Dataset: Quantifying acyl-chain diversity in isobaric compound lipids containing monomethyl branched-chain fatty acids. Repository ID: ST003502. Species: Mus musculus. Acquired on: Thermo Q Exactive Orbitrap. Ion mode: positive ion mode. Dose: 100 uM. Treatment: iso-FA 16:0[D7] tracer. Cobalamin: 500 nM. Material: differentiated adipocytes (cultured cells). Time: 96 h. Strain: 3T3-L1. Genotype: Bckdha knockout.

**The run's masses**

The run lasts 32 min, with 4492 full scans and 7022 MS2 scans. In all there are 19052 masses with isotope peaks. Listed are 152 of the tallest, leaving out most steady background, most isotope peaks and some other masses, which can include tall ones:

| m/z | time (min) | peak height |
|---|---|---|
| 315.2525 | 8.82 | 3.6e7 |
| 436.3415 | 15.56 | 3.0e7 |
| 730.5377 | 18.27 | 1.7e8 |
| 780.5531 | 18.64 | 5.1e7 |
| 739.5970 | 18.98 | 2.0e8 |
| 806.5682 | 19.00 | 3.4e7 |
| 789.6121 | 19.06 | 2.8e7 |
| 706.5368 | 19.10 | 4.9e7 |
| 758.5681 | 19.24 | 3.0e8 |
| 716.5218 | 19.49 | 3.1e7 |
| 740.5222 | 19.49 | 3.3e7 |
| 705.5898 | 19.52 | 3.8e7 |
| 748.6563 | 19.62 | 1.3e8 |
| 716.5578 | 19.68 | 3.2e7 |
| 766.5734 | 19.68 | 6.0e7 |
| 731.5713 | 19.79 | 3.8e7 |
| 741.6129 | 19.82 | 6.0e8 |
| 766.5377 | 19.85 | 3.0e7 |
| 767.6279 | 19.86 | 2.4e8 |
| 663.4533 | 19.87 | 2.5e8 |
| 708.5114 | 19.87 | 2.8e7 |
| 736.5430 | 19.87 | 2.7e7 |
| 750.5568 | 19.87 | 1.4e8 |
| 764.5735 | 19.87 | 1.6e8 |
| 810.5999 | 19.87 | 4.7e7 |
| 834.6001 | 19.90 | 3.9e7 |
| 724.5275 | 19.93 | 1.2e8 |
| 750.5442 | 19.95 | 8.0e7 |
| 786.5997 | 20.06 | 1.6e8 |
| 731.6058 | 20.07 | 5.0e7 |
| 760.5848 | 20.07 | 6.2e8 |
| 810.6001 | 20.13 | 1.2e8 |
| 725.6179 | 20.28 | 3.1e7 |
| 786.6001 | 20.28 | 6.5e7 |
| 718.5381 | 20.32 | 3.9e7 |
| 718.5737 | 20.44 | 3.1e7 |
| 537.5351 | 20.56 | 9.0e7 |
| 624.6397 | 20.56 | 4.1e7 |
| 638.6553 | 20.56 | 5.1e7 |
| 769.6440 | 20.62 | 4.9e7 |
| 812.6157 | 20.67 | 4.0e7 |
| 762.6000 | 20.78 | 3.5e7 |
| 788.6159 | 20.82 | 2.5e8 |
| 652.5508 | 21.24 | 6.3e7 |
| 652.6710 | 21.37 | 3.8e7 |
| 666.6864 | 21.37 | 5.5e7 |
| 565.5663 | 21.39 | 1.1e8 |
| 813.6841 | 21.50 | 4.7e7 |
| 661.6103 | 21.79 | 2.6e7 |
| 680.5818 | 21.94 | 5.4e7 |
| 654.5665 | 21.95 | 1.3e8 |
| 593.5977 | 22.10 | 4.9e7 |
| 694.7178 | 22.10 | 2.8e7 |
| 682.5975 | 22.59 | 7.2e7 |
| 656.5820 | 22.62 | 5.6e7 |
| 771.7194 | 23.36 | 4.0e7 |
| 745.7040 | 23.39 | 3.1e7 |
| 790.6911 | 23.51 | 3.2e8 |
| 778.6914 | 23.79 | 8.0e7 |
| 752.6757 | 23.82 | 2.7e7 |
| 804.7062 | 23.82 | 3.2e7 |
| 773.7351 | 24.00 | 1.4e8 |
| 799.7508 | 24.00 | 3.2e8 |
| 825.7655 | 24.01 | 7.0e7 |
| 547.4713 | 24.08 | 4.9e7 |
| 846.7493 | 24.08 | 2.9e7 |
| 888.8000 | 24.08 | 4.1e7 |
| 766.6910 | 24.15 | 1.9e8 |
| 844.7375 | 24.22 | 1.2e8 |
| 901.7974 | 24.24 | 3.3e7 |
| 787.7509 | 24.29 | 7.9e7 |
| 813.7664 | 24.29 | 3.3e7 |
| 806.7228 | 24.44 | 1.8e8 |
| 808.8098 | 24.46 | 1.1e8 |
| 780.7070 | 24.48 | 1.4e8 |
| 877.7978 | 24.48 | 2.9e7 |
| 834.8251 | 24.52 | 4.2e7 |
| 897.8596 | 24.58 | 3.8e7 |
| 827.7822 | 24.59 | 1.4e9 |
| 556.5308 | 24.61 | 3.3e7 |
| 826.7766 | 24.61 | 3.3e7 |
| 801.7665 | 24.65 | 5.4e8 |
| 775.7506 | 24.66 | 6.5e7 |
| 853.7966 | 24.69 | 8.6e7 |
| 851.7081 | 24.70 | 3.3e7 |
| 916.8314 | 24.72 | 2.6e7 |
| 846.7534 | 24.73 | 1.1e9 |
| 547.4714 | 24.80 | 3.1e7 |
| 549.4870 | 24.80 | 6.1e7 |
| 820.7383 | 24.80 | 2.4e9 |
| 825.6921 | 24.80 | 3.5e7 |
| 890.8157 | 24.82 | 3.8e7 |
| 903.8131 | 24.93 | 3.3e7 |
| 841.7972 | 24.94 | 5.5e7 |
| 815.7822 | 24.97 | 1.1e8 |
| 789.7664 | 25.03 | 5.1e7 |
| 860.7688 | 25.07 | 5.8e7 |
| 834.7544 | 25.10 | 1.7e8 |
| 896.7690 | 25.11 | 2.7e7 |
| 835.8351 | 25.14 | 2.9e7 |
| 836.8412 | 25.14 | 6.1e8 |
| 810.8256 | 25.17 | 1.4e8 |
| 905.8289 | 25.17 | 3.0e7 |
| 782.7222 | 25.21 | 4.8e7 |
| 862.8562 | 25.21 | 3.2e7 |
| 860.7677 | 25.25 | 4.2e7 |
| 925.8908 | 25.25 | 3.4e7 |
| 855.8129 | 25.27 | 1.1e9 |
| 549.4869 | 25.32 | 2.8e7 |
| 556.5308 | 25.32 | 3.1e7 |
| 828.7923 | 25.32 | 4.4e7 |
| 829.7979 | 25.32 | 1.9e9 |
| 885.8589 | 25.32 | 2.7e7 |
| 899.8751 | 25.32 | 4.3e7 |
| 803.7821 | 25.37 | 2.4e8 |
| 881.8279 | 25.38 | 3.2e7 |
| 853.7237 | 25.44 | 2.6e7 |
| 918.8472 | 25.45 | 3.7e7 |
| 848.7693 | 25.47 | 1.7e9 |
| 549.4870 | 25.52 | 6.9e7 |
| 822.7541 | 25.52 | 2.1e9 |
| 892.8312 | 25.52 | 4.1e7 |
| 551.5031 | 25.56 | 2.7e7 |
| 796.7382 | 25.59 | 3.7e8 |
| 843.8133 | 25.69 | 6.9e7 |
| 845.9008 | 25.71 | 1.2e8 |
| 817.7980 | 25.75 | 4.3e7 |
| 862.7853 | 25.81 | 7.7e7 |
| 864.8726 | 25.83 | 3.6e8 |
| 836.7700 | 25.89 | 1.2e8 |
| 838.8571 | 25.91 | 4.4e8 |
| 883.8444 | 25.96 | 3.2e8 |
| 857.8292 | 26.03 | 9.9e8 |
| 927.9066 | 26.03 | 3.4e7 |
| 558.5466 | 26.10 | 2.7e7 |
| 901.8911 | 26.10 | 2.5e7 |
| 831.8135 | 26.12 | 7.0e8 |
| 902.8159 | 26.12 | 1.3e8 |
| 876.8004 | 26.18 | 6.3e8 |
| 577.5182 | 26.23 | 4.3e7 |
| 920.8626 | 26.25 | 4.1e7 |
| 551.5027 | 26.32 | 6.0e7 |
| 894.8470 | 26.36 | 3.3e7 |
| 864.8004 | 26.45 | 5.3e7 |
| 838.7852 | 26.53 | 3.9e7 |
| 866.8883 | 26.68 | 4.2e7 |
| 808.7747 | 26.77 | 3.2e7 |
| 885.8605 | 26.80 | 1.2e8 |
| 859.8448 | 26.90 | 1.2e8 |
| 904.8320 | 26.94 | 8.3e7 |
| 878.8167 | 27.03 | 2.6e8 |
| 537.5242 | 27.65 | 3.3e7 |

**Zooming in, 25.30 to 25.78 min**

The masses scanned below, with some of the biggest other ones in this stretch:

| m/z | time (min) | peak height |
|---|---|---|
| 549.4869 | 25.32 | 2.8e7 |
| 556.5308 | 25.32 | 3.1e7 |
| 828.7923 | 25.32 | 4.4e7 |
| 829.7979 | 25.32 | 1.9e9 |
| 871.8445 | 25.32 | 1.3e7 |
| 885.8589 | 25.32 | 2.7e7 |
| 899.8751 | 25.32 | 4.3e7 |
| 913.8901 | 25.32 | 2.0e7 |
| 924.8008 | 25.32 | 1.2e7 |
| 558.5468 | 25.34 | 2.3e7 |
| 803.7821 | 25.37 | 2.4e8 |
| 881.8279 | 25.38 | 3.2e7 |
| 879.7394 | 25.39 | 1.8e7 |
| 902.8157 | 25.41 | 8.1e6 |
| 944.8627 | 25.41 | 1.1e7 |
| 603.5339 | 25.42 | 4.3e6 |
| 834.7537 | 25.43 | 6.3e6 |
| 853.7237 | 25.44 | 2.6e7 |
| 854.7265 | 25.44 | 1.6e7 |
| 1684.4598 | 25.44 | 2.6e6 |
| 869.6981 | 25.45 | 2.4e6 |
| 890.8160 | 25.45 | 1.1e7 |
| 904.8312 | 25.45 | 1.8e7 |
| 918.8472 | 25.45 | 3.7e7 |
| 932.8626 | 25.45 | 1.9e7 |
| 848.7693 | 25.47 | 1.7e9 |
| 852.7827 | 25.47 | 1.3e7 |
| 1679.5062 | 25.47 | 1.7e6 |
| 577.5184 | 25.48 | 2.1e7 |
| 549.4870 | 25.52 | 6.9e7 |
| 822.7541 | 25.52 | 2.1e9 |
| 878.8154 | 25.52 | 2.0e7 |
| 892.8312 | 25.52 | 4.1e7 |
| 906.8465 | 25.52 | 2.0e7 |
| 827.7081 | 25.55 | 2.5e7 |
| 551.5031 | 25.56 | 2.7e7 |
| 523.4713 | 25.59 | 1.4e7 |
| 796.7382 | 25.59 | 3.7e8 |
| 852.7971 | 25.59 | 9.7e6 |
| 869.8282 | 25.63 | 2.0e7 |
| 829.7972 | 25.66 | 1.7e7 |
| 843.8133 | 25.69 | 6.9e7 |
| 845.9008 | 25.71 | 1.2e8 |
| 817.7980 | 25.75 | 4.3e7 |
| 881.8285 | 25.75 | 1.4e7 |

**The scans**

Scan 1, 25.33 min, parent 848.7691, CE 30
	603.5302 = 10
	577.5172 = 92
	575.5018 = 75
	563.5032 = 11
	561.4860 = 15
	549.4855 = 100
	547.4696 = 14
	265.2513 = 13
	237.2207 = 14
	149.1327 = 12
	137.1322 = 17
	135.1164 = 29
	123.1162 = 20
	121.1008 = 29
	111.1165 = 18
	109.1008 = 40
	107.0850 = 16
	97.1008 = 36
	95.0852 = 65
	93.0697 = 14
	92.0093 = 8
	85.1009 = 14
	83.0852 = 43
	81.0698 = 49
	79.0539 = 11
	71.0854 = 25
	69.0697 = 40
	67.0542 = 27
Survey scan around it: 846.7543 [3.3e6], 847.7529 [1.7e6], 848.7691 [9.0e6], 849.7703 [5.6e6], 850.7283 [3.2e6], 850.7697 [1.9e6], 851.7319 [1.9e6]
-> Level 3: TG 50:2 | C53H98O6 | [M+NH4]+.

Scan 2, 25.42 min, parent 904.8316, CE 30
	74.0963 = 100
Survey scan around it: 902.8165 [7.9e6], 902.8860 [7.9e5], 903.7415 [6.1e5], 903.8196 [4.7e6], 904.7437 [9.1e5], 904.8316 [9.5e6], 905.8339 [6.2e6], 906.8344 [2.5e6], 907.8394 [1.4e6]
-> Tentative composition C57H110NO6+. Estimated probability 0.72.

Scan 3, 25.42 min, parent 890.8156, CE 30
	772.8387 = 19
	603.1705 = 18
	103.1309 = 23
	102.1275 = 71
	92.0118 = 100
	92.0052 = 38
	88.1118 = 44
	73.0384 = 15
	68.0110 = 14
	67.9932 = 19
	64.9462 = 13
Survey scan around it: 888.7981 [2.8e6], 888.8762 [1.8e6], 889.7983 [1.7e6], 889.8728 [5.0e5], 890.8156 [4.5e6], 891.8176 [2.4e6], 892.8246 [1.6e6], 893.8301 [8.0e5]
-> Tentative composition C56H108NO6+.

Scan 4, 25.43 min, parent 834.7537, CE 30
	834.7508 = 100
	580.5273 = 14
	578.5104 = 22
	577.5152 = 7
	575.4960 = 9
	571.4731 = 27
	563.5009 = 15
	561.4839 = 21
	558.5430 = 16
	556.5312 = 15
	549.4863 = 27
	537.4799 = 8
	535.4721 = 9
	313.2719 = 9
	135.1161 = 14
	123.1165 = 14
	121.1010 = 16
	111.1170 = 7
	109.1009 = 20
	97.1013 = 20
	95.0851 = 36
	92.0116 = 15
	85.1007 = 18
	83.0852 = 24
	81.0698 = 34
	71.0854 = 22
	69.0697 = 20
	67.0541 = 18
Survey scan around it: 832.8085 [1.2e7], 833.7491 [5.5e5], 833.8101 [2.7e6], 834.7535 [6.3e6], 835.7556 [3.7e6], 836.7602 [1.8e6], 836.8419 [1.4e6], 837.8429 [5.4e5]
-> The ion is C52H100NO6+. Estimated probability 0.99.

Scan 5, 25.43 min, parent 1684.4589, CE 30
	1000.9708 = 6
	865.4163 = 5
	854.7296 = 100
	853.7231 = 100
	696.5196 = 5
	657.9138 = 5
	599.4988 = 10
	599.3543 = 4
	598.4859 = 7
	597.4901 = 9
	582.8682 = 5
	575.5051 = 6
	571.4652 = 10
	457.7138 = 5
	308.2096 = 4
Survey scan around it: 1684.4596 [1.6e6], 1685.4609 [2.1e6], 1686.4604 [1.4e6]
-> Appears at about the same time as scan 1, and together they fit one molecule, C53H98O6, as [M+NH4]+ there and [2M+Na]+ here. The ion is then C106H196NaO12+.

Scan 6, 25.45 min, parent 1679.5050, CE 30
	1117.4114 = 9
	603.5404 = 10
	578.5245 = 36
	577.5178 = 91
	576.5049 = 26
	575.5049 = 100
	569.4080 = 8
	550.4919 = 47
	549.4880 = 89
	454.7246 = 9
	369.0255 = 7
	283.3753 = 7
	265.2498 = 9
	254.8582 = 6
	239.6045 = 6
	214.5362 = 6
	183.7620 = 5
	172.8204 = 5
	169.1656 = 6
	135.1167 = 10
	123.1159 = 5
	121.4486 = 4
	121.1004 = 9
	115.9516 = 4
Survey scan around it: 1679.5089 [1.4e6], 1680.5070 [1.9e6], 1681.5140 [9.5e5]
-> Comes out with scan 1, and together they fit one molecule, C53H98O6, as [M+NH4]+ there and [2M+NH4]+ here. That would make the ion C106H200NO12+.

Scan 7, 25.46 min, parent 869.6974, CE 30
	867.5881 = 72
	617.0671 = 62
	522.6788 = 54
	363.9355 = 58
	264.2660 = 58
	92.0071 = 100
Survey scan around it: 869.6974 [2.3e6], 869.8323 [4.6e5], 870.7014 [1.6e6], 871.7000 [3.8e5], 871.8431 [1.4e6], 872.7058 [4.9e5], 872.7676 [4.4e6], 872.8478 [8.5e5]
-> Appears at about the same time as scan 1, and the two masses fit one molecule, C53H98O6, as [M+NH4]+ there and [M+K]+ here. So this ion is probably C53H98KO6+.

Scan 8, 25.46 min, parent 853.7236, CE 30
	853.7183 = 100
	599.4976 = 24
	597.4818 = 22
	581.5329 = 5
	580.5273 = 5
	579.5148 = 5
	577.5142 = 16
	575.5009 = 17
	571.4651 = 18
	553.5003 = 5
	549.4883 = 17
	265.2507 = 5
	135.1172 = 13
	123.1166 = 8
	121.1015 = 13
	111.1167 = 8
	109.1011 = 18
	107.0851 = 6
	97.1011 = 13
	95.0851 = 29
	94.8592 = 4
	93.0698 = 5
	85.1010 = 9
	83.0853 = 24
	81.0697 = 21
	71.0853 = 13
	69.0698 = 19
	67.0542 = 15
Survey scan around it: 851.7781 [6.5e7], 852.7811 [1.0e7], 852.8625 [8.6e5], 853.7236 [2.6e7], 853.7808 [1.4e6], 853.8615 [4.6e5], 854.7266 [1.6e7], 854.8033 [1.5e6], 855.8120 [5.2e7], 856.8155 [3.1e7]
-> Elutes with scan 1, and together they fit one molecule, C53H98O6, as [M+NH4]+ there and [M+Na]+ here. That would make the ion C53H98NaO6+.

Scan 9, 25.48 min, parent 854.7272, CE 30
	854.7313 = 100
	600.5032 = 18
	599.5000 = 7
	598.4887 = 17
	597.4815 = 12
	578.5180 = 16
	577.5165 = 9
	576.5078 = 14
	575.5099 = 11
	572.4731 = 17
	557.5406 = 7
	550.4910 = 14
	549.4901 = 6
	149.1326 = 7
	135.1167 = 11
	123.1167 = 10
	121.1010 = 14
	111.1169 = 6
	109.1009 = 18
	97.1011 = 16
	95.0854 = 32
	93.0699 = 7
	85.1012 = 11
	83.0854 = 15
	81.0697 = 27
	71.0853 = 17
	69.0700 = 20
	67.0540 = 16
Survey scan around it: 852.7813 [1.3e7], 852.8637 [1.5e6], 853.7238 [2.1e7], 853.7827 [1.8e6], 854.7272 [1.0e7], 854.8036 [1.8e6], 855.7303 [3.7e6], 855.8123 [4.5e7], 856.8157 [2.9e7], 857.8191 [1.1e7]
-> Tentative composition C53H98NaO6+.

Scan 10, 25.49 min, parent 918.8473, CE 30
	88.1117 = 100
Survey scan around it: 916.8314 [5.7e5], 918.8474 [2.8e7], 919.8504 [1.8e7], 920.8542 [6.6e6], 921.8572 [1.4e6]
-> Tentative composition C58H112NO6+. Estimated probability 0.87. Class: Glycerolipids. This scan alone may not settle the call.

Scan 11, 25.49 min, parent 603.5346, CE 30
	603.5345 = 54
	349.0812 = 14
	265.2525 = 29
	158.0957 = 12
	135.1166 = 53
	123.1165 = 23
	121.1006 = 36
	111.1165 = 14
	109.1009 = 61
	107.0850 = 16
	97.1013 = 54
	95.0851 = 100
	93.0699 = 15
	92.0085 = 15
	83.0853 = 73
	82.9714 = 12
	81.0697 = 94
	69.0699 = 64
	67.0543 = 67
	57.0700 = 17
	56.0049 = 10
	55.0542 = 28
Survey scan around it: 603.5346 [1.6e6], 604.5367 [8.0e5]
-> The ion is C39H71O4+. Estimated probability 1.00. Class: Glycerolipids.

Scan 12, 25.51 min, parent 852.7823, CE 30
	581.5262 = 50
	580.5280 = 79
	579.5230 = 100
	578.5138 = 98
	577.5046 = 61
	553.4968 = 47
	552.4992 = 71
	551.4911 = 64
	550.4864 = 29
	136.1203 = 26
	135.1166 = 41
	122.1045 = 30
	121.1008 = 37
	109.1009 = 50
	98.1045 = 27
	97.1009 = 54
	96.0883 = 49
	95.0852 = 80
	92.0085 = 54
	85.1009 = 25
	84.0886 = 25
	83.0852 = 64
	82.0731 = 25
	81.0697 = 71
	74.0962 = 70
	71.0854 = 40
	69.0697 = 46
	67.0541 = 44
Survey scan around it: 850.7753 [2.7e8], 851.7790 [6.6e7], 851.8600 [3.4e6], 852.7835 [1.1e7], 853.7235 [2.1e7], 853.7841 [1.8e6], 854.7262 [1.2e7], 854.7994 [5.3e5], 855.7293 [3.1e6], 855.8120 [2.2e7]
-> Low-mass fragments fit 97.1009 C7H13+, 95.0852 C7H11+, 83.0852 C6H11+, 81.0697 C6H9+, 74.0962 C4H12N+.

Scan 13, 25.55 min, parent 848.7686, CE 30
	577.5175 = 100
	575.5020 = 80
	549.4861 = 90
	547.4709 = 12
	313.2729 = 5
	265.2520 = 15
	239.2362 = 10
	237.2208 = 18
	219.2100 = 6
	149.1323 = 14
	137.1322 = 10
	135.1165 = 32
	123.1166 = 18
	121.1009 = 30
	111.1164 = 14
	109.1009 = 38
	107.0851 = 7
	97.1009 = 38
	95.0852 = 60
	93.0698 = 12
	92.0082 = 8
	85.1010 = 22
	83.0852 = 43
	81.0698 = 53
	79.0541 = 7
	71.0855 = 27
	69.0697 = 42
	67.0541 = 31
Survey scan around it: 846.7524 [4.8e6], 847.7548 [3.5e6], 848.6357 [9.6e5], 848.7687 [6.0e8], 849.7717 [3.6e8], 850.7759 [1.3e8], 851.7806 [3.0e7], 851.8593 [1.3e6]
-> [M+NH4]+ of TG 50:2, C53H98O6 (rule-based lipid annotation).

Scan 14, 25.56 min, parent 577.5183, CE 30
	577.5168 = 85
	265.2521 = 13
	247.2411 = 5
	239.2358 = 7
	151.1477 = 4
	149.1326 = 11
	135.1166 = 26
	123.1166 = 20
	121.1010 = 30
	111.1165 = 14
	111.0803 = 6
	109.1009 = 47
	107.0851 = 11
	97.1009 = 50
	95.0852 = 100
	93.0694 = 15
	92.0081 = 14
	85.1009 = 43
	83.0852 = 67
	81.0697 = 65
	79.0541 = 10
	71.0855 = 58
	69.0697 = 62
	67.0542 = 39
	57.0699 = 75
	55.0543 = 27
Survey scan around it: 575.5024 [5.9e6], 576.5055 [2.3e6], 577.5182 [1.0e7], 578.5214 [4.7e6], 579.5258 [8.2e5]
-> This mass peaks at the same time as that of scan 1, which has this ion among its fragments, so it may be a piece broken off in the ion source. Without that clue: The ion is C37H69O4+. Estimated probability 1.00.

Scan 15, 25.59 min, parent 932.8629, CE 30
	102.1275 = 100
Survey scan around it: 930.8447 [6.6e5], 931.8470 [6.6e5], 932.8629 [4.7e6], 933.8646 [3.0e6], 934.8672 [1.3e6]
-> Tentative composition C59H114NO6+. This scan alone may not settle the call. Estimated probability 0.79.

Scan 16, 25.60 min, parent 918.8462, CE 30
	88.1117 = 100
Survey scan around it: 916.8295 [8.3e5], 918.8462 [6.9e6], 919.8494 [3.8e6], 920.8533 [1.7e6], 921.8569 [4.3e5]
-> Tentative composition C58H112NO6+. This scan alone may not settle the call. Estimated probability 0.87.

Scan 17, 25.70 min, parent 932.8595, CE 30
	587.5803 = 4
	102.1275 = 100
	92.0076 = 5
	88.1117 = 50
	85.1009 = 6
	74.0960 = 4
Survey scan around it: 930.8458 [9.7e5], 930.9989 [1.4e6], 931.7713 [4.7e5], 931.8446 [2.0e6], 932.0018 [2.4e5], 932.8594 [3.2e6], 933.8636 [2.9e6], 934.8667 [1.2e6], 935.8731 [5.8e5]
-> Tentative composition C59H114NO6+. Estimated probability 0.80.

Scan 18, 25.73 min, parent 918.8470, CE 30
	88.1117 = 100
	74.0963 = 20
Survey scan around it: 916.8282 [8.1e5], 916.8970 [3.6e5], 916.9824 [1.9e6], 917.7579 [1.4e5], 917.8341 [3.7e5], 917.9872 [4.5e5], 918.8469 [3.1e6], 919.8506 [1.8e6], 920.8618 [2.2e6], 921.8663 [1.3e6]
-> Tentative composition C58H112NO6+. Estimated probability 0.83.

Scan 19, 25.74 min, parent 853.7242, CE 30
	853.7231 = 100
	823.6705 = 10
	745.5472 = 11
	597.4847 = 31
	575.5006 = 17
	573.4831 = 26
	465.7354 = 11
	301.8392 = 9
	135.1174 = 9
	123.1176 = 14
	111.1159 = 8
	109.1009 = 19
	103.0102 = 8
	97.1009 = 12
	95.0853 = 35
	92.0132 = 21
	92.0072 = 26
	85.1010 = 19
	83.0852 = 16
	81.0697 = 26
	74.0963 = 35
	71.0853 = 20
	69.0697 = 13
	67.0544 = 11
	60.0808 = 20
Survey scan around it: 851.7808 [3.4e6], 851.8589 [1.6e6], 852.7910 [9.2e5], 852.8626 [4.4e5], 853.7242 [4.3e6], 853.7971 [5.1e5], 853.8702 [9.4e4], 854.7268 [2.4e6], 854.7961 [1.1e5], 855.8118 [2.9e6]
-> This mass peaks at the same time as that of scan 1, and the two masses fit one molecule, C53H98O6, as [M+NH4]+ there and [M+Na]+ here. The ion is then C53H98NaO6+.

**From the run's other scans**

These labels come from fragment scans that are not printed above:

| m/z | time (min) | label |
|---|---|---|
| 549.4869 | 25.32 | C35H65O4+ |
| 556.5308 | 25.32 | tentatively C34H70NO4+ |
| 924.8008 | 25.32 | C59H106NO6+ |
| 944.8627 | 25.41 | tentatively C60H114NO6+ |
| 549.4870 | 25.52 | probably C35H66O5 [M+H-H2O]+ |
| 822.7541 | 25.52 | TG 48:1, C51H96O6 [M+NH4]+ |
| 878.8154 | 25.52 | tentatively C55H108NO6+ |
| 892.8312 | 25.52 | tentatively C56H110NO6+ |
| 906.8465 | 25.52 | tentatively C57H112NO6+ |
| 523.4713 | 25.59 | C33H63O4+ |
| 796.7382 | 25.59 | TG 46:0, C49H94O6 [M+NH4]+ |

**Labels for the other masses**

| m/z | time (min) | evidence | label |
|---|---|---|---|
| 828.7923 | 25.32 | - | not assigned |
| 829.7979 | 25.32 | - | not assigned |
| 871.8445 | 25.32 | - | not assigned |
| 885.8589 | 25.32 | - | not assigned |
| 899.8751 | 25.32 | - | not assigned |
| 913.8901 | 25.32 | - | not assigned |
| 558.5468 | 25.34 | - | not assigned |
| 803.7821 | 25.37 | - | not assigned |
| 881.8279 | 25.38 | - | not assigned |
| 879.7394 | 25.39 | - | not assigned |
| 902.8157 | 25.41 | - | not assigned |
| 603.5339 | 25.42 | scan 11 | C39H71O4+ |
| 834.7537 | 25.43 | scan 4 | C52H100NO6+ |
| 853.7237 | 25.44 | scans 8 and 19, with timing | probably [M+Na]+ of the molecule that gives 848.7693 (TG 50:2) |
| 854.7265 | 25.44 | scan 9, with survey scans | probably an isotope peak of 853.7237 |
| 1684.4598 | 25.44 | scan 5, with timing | probably [2M+Na]+ of the molecule that gives 848.7693 (TG 50:2) |
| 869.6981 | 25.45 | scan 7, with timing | probably [M+K]+ of the molecule that gives 848.7693 (TG 50:2) |
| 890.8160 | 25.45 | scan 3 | tentatively C56H108NO6+ |
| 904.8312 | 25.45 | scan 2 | tentatively C57H110NO6+ |
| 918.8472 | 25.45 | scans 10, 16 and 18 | tentatively C58H112NO6+ |
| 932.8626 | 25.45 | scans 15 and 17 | tentatively C59H114NO6+ |
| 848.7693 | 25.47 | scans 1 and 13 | TG 50:2, C53H98O6 [M+NH4]+ |
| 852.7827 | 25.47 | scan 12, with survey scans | probably an isotope peak of 848.7693 |
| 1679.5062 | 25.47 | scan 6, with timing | probably [2M+NH4]+ of the molecule that gives 848.7693 (TG 50:2) |
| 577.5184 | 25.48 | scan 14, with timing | C37H69O4+, probably an in-source fragment of the molecule that gives 848.7693 (TG 50:2) |
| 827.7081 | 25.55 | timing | probably [M+Na]+ of the molecule that gives 822.7541 (TG 48:1) |
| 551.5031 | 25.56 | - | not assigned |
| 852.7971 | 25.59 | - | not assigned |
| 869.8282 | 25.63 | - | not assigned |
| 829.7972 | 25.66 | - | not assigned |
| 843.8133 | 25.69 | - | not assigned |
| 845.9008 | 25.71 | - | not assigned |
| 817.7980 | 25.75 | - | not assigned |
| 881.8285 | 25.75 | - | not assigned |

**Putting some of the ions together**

- At 25.47 min, 6 masses probably come from one molecule, TG 50:2 (C53H98O6): 848.7693 [M+NH4]+, 853.7237 [M+Na]+, 869.6981 [M+K]+, 1684.4598 [2M+Na]+, 1679.5062 [2M+NH4]+ and 577.5184 fragment.
- At 25.52 min, 2 masses probably come from one molecule, TG 48:1 (C51H96O6): 822.7541 [M+NH4]+ and 827.7081 [M+Na]+.